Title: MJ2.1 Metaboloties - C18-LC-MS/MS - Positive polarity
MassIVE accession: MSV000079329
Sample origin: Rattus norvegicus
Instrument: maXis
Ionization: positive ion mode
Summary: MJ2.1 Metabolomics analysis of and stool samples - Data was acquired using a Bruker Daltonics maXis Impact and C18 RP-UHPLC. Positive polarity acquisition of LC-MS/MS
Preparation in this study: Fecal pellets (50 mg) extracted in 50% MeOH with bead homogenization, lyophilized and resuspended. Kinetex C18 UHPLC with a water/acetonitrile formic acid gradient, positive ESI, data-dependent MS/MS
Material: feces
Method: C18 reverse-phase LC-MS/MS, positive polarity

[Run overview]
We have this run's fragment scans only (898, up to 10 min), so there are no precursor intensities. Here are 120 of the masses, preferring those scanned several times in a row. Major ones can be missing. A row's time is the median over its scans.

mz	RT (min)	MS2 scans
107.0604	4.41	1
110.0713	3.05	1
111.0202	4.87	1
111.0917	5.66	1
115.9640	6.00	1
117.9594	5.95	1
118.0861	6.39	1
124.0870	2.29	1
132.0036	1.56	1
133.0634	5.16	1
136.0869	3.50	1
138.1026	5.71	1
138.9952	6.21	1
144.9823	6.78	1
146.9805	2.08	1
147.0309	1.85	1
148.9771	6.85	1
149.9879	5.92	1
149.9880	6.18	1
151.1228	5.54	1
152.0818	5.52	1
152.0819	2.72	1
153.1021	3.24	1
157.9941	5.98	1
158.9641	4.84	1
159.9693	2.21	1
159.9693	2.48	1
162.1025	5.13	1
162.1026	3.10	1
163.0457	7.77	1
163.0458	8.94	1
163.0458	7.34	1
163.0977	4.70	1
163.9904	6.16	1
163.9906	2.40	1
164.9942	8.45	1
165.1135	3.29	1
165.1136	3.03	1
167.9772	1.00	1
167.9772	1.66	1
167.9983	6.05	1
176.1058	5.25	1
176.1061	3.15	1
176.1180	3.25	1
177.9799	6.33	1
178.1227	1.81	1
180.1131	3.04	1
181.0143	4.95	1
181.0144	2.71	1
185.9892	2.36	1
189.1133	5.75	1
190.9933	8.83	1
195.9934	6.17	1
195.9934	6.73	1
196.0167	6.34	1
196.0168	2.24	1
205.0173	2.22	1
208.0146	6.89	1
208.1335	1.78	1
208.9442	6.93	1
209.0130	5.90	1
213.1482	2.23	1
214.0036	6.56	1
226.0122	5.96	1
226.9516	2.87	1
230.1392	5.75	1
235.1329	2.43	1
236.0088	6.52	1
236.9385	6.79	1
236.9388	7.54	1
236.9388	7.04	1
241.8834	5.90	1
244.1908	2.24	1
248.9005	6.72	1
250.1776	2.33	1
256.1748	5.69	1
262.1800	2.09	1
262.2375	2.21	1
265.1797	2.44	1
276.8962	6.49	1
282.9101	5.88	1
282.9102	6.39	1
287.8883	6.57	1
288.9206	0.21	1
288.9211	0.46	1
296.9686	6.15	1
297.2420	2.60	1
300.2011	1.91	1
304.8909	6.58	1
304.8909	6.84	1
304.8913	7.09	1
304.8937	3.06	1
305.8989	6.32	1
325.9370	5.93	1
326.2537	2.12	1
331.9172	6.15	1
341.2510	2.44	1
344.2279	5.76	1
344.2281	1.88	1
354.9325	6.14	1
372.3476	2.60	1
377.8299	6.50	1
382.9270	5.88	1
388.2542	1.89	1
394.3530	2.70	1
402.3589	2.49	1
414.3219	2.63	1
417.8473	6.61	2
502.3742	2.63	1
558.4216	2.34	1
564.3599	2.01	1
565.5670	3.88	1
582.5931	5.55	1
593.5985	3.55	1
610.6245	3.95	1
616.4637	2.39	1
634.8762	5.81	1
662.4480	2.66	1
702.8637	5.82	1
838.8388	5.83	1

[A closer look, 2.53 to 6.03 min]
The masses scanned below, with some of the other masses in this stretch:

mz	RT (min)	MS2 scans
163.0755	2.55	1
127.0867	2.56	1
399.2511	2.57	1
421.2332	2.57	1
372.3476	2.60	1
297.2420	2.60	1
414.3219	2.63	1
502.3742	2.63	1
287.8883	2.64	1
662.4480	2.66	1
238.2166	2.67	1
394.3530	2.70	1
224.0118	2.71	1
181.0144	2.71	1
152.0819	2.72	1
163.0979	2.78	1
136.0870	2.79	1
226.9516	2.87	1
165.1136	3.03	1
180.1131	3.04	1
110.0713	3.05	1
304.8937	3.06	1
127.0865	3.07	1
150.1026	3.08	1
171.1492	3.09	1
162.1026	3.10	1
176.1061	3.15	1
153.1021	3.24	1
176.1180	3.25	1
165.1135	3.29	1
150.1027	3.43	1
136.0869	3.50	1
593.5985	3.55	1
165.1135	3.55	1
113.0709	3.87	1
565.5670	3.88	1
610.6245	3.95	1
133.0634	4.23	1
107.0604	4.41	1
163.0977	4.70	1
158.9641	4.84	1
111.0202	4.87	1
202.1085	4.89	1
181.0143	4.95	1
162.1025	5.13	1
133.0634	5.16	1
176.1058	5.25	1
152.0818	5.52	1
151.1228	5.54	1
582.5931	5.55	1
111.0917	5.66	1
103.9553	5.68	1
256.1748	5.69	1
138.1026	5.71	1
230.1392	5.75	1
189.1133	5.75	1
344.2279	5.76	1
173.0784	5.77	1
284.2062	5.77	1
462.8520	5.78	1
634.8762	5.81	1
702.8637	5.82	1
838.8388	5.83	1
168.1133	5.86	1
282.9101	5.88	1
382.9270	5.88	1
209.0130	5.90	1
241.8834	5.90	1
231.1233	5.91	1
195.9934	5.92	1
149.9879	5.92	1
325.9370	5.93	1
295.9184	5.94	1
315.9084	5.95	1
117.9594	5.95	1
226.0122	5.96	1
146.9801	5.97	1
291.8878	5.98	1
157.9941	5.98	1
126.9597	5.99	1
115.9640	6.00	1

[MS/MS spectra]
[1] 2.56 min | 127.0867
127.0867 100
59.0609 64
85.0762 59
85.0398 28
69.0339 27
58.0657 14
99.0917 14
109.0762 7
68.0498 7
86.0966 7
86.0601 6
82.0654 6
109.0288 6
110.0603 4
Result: Peaks explained: 85.0762 C4H9N2+, 85.0398 C3H5N2O+, 69.0339 C4H5O+, 59.0609 C2H7N2+. The ion is C6H11N2O+.

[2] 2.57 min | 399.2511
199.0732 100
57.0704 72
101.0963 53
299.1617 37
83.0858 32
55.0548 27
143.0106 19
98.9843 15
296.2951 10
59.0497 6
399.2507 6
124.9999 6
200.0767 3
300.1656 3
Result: [M+H]+ of C18H39O7P: Tri(butoxyethyl)phosphate, CCCCOCCOP(=O)(OCCOCCCC)OCCOCCCC.
Ranked candidates for C18H39O7P [M+H]+:
  Tri(butoxyethyl)phosphate, CCCCOCCOP(=O)(OCCOCCCC)OCCOCCCC: 0.97
  none of these: 0.03

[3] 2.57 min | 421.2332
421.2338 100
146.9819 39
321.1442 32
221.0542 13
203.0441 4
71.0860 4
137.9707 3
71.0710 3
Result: Appears at about the same time as scan 2, and together they fit one molecule, C18H39O7P, as [M+H]+ there and [M+Na]+ here. That would make the ion C18H39NaO7P+.
Ranked candidates for C18H39O7P [M+Na]+:
  Tri(butoxyethyl)phosphate, CCCCOCCOP(=O)(OCCOCCCC)OCCOCCCC: 0.17
  none of these: 0.83

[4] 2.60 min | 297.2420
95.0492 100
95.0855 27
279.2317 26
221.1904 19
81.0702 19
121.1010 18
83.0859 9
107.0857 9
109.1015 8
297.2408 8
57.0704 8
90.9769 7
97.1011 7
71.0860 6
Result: Peaks explained: 279.2317 C18H31O2+, 221.1904 C15H25O+, 121.1010 C9H13+, 95.0855 C7H11+, 95.0492 C6H7O+, 81.0702 C6H9+. The ion is C18H33O3+.

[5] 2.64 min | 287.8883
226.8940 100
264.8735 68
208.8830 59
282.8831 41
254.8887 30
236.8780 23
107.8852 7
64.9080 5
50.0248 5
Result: Likely inorganic or metal-containing ion.

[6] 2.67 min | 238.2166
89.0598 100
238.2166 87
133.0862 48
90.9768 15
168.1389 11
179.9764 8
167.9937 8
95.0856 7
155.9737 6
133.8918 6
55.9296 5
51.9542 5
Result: Formula: undetermined. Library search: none.

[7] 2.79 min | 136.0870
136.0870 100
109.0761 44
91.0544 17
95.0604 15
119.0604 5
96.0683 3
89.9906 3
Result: The ion is C7H10N3+.

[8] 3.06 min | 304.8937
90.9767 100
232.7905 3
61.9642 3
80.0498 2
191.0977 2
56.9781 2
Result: Likely inorganic or metal-containing ion.

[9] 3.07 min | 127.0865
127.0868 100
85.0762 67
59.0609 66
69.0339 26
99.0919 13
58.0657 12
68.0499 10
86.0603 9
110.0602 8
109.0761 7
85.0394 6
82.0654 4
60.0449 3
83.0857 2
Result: Likely formula C6H10N2O ([M+H]+, ion C6H11N2O+).
Ranked candidates for C6H10N2O [M+H]+:
  2,4-dimethyl-4,5-dihydro-1H-pyrimidin-6-one, CC1=NC(C)CC(=O)N1: 0.45
  2-methyl-1,4,5,6-tetrahydro-1,3-diazepin-7-one, CC1=NCCCC(=O)N1: 0.06
  none of these: 0.49

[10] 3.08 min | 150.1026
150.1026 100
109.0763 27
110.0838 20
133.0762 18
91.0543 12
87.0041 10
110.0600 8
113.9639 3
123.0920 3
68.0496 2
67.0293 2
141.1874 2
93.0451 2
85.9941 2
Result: Fragment formulas: 133.0762 C8H9N2+, 109.0763 C6H9N2+, 91.0543 C7H7+. The ion is C8H12N3+.

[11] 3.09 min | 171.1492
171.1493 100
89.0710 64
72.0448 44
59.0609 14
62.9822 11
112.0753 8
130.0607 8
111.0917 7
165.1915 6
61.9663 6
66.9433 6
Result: Likely formula C9H18N2O ([M+H]+, ion C9H19N2O+).
Ranked candidates for C9H18N2O [M+H]+:
  3-Cyclohexyl-1,1-dimethylurea, CN(C)C(=O)NC1CCCCC1: 0.20
  3-butyl-2,3,6,7-tetrahydro-1,4-oxazepin-5-amine, CCCCC1COCCC(N)=N1: 0.04
  none of these: 0.76

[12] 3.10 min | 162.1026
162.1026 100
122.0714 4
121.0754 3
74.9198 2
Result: The ion is C9H12N3+.

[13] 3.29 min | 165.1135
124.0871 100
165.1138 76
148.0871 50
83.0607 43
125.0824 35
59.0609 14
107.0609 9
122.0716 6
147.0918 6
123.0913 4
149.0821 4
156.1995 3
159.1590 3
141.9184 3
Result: The ion is C8H13N4+.

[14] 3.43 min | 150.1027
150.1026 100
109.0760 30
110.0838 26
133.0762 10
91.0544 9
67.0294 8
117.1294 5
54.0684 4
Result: The ion is C8H12N3+.

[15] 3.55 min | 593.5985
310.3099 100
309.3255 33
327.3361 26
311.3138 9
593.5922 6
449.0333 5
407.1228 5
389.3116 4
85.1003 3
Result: Likely CCCCCCCCCCCCCCCCCC(=O)NCCNC(=O)CCCCCCCCCCCCCCCCC or a close isomer (C38H76N2O2, [M+H]+).

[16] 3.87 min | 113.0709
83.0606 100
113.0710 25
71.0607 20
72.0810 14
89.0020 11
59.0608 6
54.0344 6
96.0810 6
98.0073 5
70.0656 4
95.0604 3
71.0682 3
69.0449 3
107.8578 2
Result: Likely formula C5H8N2O ([M+H]+, ion C5H9N2O+).

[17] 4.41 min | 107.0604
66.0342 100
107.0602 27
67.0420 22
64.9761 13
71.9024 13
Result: The ion is C6H7N2+.

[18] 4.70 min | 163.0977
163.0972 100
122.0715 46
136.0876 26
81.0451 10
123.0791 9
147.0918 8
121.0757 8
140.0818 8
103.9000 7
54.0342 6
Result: Assigned ions: 136.0876 C7H10N3+, 122.0715 C6H8N3+, 121.0757 C7H9N2+, 81.0451 C4H5N2+, 54.0342 C3H4N+. The ion is C8H11N4+.

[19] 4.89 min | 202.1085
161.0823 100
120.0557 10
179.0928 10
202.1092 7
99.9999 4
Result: The ion is C10H12N5+.

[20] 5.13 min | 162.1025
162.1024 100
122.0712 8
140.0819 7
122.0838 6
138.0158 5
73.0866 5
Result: Likely formula C9H11N3 ([M+H]+, ion C9H12N3+).

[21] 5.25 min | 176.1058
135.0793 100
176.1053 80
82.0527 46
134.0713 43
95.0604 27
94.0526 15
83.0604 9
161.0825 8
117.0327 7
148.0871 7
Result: Formula: undetermined. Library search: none.

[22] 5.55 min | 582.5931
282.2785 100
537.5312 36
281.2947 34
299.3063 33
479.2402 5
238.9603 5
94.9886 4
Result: Fragments: 299.3063 C18H39N2O+, 282.2785 C18H36NO+, 281.2947 C18H37N2+. Tentatively N-[2-(hexadecanoylamino)ethyl]octadecanamide, CCCCCCCCCCCCCCCCCC(=O)NCCNC(=O)CCCCCCCCCCCCCCC or a related isomer (C36H72N2O2, [M+NH4]+).

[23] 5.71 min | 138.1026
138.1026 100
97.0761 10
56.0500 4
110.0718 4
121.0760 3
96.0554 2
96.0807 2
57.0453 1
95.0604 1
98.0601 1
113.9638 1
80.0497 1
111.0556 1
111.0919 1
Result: Assigned ions: 121.0760 C7H9N2+, 110.0718 C5H8N3+, 97.0761 C5H9N2+, 56.0500 C3H6N+. The ion is C7H12N3+.

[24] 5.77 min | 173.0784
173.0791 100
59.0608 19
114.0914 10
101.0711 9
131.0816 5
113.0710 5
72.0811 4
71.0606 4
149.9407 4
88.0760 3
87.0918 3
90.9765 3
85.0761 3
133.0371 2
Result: Ion formula probably C6H14NaO4+. This spectrum alone may not be enough to confirm it.

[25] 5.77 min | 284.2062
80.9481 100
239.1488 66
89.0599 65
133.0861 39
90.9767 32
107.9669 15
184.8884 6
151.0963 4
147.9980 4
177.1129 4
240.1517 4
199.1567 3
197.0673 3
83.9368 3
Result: Neutral losses: C2H7N to 239.1488. Fragment formulas: 239.1488 C10H23O6+, 151.0963 C6H15O4+, 133.0861 C6H13O3+, 89.0599 C4H9O2+. Likely formula C12H26O6 ([M+NH4]+, ion C12H30NO6+).
Ranked candidates for C12H26O6 [M+NH4]+:
  3,6,9,12,15-Pentaoxaheptadecan-1-ol, CCOCCOCCOCCOCCOCCO: 0.28
  none of these: 0.72

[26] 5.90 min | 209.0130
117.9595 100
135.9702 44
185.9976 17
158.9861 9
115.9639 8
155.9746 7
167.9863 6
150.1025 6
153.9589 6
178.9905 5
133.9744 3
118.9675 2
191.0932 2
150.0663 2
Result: Likely inorganic or metal-containing ion.

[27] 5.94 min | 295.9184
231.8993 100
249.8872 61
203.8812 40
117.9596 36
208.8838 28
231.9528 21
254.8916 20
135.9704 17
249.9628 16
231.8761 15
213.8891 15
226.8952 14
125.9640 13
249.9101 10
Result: Likely inorganic or metal-containing ion.

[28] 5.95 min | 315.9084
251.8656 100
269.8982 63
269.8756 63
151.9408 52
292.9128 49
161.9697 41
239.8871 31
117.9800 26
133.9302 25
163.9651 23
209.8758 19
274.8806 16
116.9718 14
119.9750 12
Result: Likely inorganic or metal-containing ion.

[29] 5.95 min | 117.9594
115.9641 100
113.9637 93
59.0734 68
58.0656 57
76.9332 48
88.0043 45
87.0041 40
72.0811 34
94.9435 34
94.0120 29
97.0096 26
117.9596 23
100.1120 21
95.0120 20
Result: Formula: undetermined. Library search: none.

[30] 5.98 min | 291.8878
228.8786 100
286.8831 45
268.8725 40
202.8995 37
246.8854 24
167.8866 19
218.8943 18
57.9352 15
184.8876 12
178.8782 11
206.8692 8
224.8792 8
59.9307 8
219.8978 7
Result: Likely inorganic or metal-containing ion.

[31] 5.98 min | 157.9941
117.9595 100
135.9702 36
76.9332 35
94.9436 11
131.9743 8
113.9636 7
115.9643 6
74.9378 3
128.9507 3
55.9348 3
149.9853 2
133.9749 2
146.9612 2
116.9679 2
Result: Likely inorganic or metal-containing ion.

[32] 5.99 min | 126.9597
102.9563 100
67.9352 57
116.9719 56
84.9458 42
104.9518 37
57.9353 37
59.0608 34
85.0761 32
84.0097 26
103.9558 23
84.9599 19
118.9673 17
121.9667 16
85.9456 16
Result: Formula: undetermined. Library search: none.

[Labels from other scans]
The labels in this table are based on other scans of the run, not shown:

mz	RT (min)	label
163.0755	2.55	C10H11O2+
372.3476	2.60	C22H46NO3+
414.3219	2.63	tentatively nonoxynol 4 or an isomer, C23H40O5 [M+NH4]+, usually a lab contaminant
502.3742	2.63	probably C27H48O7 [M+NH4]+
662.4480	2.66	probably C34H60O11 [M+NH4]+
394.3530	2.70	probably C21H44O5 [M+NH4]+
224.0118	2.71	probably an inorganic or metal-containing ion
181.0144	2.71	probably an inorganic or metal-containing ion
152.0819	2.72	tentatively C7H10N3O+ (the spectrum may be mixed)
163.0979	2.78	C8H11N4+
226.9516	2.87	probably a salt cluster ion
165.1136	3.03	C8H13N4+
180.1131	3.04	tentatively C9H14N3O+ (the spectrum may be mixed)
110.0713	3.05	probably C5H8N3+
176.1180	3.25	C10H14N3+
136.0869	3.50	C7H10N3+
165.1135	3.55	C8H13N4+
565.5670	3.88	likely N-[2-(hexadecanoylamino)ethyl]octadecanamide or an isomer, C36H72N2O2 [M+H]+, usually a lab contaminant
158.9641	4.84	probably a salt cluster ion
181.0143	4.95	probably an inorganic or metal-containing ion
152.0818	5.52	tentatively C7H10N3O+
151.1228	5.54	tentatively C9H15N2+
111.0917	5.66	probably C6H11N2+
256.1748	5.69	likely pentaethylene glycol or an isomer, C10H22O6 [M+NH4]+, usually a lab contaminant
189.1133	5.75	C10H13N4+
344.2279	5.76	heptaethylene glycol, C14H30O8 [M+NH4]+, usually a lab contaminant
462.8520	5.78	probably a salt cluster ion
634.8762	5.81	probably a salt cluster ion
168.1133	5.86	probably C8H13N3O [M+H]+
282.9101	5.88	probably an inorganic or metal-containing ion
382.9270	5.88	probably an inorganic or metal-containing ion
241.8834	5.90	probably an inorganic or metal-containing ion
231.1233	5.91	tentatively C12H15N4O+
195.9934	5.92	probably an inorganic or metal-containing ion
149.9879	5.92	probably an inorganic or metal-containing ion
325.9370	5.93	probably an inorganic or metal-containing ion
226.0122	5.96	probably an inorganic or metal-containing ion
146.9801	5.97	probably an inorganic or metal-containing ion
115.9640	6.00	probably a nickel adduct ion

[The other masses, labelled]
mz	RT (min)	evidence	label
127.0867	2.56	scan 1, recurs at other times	C6H11N2O+ (perhaps background, or a peak's tail)
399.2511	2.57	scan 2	Tri(butoxyethyl)phosphate, C18H39O7P [M+H]+, usually a lab contaminant
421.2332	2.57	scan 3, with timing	probably [M+Na]+ of the molecule that gives 399.2511 (Tri(butoxyethyl)phosphate), usually a lab contaminant
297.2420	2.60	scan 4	C18H33O3+
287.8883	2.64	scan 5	probably an inorganic or metal-containing ion
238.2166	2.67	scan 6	unknown
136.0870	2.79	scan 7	C7H10N3+
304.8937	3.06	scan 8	probably an inorganic or metal-containing ion
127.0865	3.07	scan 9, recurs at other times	probably C6H10N2O [M+H]+ (perhaps background, or a peak's tail)
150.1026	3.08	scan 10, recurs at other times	C8H12N3+ (perhaps background, or a peak's tail)
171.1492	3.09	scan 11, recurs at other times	probably C9H18N2O [M+H]+ (perhaps background, or a peak's tail)
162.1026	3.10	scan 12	C9H12N3+
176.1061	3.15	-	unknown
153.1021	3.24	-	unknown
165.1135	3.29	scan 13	C8H13N4+
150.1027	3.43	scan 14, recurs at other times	C8H12N3+ (perhaps background, or a peak's tail)
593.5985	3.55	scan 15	likely CCCCCCCCCCCCCCCCCC(=O)NCCNC(=O)CCCCCCCCCCCCCCCCC or an isomer, C38H76N2O2 [M+H]+, usually a lab contaminant
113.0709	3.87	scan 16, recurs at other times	probably C5H8N2O [M+H]+ (perhaps background, or a peak's tail)
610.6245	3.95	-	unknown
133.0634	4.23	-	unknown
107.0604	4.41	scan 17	C6H7N2+
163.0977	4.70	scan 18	C8H11N4+
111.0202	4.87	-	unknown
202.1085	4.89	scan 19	C10H12N5+
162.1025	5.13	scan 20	probably C9H11N3 [M+H]+
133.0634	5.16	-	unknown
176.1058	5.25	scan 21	unknown
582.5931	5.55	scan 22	tentatively N-[2-(hexadecanoylamino)ethyl]octadecanamide or an isomer, C36H72N2O2 [M+NH4]+, usually a lab contaminant
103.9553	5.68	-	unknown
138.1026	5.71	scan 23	C7H12N3+
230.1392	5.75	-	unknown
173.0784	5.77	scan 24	tentatively C6H14NaO4+
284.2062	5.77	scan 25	probably C12H26O6 [M+NH4]+
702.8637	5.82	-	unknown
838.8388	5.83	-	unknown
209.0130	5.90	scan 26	probably an inorganic or metal-containing ion
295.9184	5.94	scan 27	probably an inorganic or metal-containing ion
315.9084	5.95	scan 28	probably an inorganic or metal-containing ion
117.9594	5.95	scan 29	unknown
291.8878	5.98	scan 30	probably an inorganic or metal-containing ion
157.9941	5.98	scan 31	probably an inorganic or metal-containing ion
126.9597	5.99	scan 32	unknown

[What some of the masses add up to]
- At 2.57 min, 2 masses probably come from one molecule, Tri(butoxyethyl)phosphate (C18H39O7P), usually a lab contaminant: 399.2511 [M+H]+ and 421.2332 [M+Na]+.